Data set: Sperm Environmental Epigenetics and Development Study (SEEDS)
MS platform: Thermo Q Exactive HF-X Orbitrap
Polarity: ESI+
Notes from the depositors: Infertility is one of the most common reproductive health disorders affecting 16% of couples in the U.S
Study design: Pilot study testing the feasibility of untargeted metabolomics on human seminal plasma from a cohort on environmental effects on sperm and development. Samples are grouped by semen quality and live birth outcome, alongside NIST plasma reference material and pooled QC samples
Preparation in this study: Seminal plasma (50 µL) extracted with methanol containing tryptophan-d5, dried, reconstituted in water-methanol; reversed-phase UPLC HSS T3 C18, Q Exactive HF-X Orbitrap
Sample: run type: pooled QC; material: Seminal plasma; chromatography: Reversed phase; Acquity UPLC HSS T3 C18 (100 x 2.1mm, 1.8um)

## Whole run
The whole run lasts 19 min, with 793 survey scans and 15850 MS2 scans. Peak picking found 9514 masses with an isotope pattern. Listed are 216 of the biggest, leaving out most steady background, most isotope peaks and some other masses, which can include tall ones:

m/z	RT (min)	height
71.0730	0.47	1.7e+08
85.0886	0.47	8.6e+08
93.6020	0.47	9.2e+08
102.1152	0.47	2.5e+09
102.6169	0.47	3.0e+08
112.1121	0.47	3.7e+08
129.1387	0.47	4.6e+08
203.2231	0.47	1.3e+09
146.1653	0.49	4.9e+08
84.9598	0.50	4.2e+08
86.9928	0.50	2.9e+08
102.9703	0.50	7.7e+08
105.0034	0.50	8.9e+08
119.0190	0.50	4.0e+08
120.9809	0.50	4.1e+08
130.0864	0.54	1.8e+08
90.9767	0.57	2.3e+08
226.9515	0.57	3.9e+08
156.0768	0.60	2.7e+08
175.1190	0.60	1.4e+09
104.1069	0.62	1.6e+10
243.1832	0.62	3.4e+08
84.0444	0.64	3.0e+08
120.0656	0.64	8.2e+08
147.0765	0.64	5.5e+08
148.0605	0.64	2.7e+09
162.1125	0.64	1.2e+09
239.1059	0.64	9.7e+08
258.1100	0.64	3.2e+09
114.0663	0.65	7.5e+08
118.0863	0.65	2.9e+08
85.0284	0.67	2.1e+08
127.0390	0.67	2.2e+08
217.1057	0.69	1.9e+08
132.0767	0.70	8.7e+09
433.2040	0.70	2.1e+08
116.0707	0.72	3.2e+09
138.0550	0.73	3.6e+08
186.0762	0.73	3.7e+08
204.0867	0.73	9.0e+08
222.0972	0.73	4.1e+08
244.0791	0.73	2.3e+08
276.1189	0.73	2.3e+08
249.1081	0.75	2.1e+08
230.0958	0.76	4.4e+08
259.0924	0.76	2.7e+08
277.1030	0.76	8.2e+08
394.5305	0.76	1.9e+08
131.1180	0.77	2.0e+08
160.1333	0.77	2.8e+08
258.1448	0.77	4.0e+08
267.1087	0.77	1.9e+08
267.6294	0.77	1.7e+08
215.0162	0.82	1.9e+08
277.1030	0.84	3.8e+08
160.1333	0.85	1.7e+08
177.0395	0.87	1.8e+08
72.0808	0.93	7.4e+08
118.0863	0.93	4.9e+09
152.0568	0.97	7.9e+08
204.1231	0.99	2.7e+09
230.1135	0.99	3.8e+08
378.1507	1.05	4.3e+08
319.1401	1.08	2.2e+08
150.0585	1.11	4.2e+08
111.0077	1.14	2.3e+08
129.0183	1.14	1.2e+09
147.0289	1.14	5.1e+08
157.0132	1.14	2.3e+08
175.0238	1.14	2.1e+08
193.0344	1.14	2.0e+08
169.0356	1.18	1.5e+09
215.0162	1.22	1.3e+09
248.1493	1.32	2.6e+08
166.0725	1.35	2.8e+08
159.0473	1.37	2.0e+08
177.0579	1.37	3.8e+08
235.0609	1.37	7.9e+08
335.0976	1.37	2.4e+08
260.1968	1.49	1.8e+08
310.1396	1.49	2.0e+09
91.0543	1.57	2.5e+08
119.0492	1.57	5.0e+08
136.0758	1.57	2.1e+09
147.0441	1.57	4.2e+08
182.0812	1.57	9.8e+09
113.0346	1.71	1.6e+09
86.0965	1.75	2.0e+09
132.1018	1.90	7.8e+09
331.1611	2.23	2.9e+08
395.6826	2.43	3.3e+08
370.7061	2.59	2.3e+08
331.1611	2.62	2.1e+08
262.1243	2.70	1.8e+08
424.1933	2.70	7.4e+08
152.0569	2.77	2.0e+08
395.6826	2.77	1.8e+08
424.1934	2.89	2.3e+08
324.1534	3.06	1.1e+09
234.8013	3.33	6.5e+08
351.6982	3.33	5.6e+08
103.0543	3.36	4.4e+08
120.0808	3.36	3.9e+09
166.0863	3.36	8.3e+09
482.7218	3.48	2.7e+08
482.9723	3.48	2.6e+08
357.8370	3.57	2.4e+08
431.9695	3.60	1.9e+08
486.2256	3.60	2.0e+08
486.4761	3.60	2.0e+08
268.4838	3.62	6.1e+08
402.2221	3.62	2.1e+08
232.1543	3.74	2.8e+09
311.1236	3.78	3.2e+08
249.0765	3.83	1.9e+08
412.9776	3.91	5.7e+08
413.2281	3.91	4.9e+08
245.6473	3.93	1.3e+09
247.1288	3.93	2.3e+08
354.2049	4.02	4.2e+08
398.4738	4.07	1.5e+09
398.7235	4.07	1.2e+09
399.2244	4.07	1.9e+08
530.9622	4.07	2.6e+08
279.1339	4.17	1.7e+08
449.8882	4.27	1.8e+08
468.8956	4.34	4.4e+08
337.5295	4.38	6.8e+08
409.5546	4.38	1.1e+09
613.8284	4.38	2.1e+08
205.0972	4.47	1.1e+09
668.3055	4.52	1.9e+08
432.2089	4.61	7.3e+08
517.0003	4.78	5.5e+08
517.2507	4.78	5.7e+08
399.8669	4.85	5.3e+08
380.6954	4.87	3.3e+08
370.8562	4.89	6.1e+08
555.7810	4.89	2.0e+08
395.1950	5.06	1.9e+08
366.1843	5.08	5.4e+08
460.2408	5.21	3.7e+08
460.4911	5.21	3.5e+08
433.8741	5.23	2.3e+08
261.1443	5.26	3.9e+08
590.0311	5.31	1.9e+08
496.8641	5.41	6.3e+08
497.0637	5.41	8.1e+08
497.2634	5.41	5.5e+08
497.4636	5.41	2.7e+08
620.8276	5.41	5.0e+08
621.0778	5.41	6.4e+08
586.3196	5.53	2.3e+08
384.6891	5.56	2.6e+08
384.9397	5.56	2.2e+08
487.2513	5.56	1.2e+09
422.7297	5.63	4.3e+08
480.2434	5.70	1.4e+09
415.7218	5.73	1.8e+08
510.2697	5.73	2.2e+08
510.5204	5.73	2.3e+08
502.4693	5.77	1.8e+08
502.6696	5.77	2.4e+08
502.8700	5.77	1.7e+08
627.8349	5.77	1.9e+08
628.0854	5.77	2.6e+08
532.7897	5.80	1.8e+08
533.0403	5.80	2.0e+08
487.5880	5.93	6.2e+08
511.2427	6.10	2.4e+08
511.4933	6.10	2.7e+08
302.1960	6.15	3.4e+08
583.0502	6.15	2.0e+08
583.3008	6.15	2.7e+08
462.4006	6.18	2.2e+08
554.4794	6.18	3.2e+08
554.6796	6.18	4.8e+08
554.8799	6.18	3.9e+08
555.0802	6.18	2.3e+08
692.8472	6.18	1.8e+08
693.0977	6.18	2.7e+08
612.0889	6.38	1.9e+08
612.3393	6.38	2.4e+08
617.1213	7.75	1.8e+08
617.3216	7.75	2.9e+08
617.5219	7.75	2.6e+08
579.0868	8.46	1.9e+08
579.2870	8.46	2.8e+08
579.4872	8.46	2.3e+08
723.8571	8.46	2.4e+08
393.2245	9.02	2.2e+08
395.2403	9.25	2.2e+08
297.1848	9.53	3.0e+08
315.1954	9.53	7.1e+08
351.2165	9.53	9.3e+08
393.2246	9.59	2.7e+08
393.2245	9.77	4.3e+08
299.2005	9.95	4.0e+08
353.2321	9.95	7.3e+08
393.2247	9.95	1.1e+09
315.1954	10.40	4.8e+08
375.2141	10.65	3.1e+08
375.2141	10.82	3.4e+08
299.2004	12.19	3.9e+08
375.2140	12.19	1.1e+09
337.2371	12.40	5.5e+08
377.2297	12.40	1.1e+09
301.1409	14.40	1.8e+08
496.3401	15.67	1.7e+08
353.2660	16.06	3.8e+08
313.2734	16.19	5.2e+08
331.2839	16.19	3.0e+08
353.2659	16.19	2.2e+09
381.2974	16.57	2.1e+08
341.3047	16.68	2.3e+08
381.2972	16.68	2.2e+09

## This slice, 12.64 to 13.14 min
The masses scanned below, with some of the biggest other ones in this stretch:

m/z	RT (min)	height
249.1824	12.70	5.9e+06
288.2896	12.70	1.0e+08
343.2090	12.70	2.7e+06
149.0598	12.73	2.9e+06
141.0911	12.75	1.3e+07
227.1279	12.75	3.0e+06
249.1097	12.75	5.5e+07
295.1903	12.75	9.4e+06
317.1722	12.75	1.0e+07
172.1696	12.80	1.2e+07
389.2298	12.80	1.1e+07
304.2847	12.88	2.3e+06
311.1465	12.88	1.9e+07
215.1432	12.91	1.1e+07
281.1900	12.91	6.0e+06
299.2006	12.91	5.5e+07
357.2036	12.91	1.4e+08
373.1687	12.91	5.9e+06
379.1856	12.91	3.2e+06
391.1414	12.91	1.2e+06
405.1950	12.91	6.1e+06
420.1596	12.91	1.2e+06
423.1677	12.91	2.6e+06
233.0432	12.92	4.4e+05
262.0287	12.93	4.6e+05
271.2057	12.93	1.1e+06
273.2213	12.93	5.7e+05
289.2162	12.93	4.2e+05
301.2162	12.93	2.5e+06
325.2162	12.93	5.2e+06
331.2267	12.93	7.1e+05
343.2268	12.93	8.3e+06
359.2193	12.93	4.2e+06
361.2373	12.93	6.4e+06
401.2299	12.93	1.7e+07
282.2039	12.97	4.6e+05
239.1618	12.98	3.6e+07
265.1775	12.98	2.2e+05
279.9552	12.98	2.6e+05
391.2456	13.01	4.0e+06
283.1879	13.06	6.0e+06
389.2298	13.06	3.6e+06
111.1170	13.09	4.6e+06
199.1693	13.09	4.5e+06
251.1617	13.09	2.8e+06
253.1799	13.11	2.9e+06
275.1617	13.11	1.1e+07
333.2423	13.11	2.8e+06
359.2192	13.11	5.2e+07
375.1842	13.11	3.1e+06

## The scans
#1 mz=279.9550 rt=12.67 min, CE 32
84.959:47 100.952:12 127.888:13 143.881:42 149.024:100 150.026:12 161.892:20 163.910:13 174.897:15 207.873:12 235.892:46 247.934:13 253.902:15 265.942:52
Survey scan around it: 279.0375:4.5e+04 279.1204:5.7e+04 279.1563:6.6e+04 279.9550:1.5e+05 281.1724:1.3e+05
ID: Likely inorganic or metal-containing ion. Estimated probability 0.80.

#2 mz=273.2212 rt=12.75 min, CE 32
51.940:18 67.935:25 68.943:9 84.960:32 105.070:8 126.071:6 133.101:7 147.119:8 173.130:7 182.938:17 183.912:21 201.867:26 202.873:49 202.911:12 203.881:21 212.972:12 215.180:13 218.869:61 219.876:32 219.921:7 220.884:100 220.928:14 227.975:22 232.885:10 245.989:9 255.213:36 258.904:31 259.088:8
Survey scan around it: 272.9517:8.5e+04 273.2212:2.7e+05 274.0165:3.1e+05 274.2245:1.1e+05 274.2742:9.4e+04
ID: Likely inorganic or metal-containing ion. Estimated probability 0.80.

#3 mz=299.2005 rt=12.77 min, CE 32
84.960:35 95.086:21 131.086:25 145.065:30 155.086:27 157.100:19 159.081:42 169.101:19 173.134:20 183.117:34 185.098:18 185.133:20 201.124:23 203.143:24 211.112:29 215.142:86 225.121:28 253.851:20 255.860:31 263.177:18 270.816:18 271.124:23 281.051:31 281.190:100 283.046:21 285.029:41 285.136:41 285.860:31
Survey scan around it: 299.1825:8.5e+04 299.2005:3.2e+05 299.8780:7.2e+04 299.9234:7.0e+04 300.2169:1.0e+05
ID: Mass differences fit H2O to 281.190. By mass alone: 169.101 C13H13+, 155.086 C12H11+, 131.086 C10H11+, 95.086 C7H11+. No formula scored well. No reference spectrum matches. The spectrum may be mixed.

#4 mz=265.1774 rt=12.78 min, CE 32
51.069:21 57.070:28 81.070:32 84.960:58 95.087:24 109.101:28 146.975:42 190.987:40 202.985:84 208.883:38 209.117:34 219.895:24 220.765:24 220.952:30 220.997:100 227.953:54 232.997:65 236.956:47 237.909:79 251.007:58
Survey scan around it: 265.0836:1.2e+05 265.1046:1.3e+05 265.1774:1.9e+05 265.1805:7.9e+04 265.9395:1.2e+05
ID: By mass alone: 109.101 C8H13+, 81.070 C6H9+, 57.070 C4H9+. No formula scored well. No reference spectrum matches. The spectrum may be mixed.

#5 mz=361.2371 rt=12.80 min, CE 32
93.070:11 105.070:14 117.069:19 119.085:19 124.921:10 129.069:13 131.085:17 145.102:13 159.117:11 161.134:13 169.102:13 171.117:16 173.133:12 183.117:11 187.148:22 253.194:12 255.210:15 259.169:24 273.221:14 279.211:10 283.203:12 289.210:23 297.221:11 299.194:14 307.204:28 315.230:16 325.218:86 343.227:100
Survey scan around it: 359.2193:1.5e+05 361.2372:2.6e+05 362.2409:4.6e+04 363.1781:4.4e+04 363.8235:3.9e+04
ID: Mass differences fit H2O to 343.227, CH2O2 + H2O to 297.221. By mass alone: 173.133 C13H17+, 171.117 C13H15+, 159.117 C12H15+, 131.085 C10H11+, 105.070 C8H9+, 93.070 C7H9+. No formula scored well. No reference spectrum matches.

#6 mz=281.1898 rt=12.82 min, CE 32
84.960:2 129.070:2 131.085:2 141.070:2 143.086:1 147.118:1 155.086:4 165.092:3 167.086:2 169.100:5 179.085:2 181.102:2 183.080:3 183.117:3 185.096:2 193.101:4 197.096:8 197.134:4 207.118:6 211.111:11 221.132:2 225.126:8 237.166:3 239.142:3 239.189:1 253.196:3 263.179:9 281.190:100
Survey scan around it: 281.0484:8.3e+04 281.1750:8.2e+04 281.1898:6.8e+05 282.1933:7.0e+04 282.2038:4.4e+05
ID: The ion is C20H25O+. Possibly formed in the source. Estimated probability 0.97.
Peaks: 129.070: C10H9+ | 131.085: C10H11+ | 141.070: C11H9+ | 143.086: C11H11+ | 147.118: C11H15+ | 155.086: C12H11+ | 167.086: C13H11+ | 181.102: C14H13+ | 183.080: C13H11O+ | 183.117: C14H15+ | 185.096: C13H13O+ | 193.101: C15H13+ | 197.096: C14H13O+ | 207.118: C16H15+ | 221.132: C17H17+ | 253.196: C19H25+ | 281.190: C20H25O+ precursor

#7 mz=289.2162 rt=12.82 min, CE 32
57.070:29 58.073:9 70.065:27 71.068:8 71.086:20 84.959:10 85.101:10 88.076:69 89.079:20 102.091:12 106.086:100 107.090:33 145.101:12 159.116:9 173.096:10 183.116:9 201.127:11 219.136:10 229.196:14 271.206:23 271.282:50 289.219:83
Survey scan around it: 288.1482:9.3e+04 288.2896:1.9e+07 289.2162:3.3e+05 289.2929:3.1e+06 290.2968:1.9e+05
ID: By mass alone: 159.116 C12H15+, 145.101 C11H13+, 88.076 C4H10NO+, 85.101 C6H13+, 71.086 C5H11+, 70.065 C4H8N+, 57.070 C4H9+. Often a marker: 70.065 (proline immonium); isomers are possible. No formula scored well. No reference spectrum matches. The spectrum may be mixed.

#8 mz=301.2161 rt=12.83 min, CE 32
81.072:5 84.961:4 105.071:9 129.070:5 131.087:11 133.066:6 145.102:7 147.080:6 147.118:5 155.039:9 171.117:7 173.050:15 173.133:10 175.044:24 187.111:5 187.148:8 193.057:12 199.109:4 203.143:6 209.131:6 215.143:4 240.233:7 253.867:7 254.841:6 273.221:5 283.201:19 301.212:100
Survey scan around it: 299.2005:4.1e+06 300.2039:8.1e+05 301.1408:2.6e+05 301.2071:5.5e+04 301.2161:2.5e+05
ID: By mass alone: 171.117 C13H15+, 129.070 C10H9+. No formula scored well. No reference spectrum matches. The spectrum may be mixed.

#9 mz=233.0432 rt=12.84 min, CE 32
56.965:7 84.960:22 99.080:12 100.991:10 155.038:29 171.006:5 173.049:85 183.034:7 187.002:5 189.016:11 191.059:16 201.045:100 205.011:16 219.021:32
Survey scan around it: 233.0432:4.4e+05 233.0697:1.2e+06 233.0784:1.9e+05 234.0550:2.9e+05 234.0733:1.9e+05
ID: No formula scored well. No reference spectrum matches. The spectrum may be mixed.

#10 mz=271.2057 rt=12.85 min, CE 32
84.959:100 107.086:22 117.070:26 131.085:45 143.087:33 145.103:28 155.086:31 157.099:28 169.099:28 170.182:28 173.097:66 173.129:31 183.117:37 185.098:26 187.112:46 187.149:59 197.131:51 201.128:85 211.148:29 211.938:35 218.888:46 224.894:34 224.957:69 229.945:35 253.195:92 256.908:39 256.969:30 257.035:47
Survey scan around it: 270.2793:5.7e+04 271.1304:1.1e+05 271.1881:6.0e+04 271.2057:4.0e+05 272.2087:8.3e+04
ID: Mass differences fit H2O to 253.195. By mass alone: 155.086 C12H11+, 117.070 C9H9+, 107.086 C8H11+. No formula scored well. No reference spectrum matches.

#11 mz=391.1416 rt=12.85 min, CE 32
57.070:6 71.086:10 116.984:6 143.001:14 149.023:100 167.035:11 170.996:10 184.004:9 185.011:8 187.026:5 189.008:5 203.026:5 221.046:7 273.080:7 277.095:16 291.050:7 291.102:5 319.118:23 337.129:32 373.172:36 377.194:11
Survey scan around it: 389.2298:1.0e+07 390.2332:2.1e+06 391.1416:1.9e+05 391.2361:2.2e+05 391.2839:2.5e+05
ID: By mass alone: 71.086 C5H11+, 57.070 C4H9+. No formula scored well. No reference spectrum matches. The spectrum may be mixed.

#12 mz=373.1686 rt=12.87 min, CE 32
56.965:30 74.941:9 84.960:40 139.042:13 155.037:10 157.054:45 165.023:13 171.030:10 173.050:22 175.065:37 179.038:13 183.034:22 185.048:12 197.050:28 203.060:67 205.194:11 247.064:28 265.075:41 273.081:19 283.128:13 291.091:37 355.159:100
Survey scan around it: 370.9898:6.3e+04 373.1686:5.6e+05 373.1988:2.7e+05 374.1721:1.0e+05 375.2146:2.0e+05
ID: Mass differences fit H2O to 355.159. Formula candidates: C19H25N4O2S+, score 0.36. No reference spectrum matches.

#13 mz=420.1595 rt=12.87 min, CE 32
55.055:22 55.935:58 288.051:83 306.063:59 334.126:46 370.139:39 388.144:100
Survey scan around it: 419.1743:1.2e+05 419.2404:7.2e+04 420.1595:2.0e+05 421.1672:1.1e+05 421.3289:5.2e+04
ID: Likely iron adduct ion: FeC18H35NO4Cl+. This scan alone may not settle the call. Estimated probability 0.81.

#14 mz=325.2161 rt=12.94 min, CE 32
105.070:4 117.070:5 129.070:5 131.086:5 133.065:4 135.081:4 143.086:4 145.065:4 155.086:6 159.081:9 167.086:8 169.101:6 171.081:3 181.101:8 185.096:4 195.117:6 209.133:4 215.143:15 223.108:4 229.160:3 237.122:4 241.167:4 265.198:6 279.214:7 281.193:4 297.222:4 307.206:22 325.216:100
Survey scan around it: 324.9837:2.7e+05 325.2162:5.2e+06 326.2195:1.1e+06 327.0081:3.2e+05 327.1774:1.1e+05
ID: The ion is C22H29O2+. Estimated probability 1.00.
Peaks: 105.070: C8H9+ | 117.070: C9H9+ | 129.070: C10H9+ | 131.086: C10H11+ | 133.065: C9H9O+ | 135.081: C9H11O+ | 143.086: C11H11+ | 145.065: C10H9O+ | 155.086: C12H11+ | 159.081: C11H11O+ | 167.086: C13H11+ | 169.101: C13H13+ | 171.081: C12H11O+ | 181.101: C14H13+ | 185.096: C13H13O+ | 195.117: C15H15+ | 209.133: C16H17+ | 215.143: C15H19O+ | 297.222: C21H29O+ | 307.206: C22H27O+ | 325.216: C22H29O2+ precursor

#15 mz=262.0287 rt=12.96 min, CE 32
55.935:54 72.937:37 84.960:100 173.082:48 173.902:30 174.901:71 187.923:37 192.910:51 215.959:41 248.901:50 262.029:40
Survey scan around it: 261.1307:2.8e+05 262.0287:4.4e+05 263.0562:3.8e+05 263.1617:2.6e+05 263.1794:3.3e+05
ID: Likely inorganic or metal-containing ion. Estimated probability 0.65.

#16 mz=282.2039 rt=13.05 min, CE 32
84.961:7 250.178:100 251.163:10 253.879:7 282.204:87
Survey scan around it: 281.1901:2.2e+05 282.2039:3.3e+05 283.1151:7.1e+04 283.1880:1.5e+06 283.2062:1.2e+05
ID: Mass differences fit CH5N to 251.163, CH4O to 250.178. No formula scored well. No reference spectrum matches.

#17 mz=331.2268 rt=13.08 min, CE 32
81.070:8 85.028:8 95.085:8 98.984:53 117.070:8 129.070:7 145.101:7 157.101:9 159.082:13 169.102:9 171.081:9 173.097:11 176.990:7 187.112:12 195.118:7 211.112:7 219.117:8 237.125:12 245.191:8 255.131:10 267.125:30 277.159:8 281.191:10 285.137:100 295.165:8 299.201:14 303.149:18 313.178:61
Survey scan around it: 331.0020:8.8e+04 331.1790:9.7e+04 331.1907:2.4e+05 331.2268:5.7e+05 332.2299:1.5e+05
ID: By mass alone: 169.102 C13H13+, 157.101 C12H13+, 129.070 C10H9+, 117.070 C9H9+, 95.085 C7H11+, 85.028 C4H5O2+, 81.070 C6H9+. No formula scored well. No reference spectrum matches. The spectrum may be mixed.

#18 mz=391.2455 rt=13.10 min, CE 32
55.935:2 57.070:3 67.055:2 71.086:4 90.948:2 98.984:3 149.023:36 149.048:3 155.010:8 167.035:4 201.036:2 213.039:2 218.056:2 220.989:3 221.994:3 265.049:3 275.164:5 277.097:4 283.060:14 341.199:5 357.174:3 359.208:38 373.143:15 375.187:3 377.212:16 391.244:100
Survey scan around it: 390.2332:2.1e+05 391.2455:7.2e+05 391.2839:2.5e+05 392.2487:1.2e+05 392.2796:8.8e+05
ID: The ion is C21H36NaO5+. This scan alone may not settle the call.

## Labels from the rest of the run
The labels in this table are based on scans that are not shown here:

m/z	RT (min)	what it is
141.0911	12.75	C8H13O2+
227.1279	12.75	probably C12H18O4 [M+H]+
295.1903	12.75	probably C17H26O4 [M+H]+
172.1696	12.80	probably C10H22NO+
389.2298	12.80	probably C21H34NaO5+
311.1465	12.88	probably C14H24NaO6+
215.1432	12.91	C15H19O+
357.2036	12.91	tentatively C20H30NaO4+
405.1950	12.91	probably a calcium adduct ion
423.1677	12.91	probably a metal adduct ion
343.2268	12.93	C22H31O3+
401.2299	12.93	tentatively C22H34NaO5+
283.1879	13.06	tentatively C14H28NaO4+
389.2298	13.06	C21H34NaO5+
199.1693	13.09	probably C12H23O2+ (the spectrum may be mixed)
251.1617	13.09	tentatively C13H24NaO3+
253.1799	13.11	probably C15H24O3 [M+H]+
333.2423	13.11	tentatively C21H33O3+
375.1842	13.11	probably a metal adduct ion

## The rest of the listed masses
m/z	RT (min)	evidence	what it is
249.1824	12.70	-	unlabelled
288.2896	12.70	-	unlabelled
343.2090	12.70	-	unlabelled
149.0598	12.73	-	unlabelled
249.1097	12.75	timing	probably [M+Na]+ of the molecule that gives 227.1279 (C12H18O4)
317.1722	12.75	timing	probably [M+Na]+ of the molecule that gives 295.1903 (C17H26O4)
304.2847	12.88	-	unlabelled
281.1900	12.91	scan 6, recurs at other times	C20H25O+ (perhaps background, or a peak's tail)
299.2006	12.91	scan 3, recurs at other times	unlabelled (perhaps background, or a peak's tail)
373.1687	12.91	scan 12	unlabelled
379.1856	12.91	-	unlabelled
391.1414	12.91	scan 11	unlabelled
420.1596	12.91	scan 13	probably an iron adduct ion
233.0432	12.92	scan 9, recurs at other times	unlabelled (perhaps background, or a peak's tail)
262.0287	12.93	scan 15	probably an inorganic or metal-containing ion
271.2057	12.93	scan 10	unlabelled
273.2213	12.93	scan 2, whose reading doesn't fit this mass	unlabelled
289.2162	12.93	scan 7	unlabelled
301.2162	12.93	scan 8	unlabelled
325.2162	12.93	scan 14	C22H29O2+
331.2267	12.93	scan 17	unlabelled
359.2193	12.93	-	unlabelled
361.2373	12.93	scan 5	unlabelled
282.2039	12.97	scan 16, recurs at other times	unlabelled (perhaps background, or a peak's tail)
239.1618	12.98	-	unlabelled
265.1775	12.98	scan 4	unlabelled
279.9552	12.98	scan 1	probably an inorganic or metal-containing ion
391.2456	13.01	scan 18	probably C21H36NaO5+
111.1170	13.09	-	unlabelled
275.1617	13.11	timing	probably [M+Na]+ of the molecule that gives 253.1799 (C15H24O3)
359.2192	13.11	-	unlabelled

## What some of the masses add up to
- At 12.75 min, 2 masses probably come from one molecule, C17H26O4: 295.1903 [M+H]+ and 317.1722 [M+Na]+.
- At 12.75 min, 2 masses probably come from one molecule, C12H18O4: 227.1279 [M+H]+ and 249.1097 [M+Na]+.
- At 13.11 min, 2 masses probably come from one molecule, C15H24O3: 253.1799 [M+H]+ and 275.1617 [M+Na]+.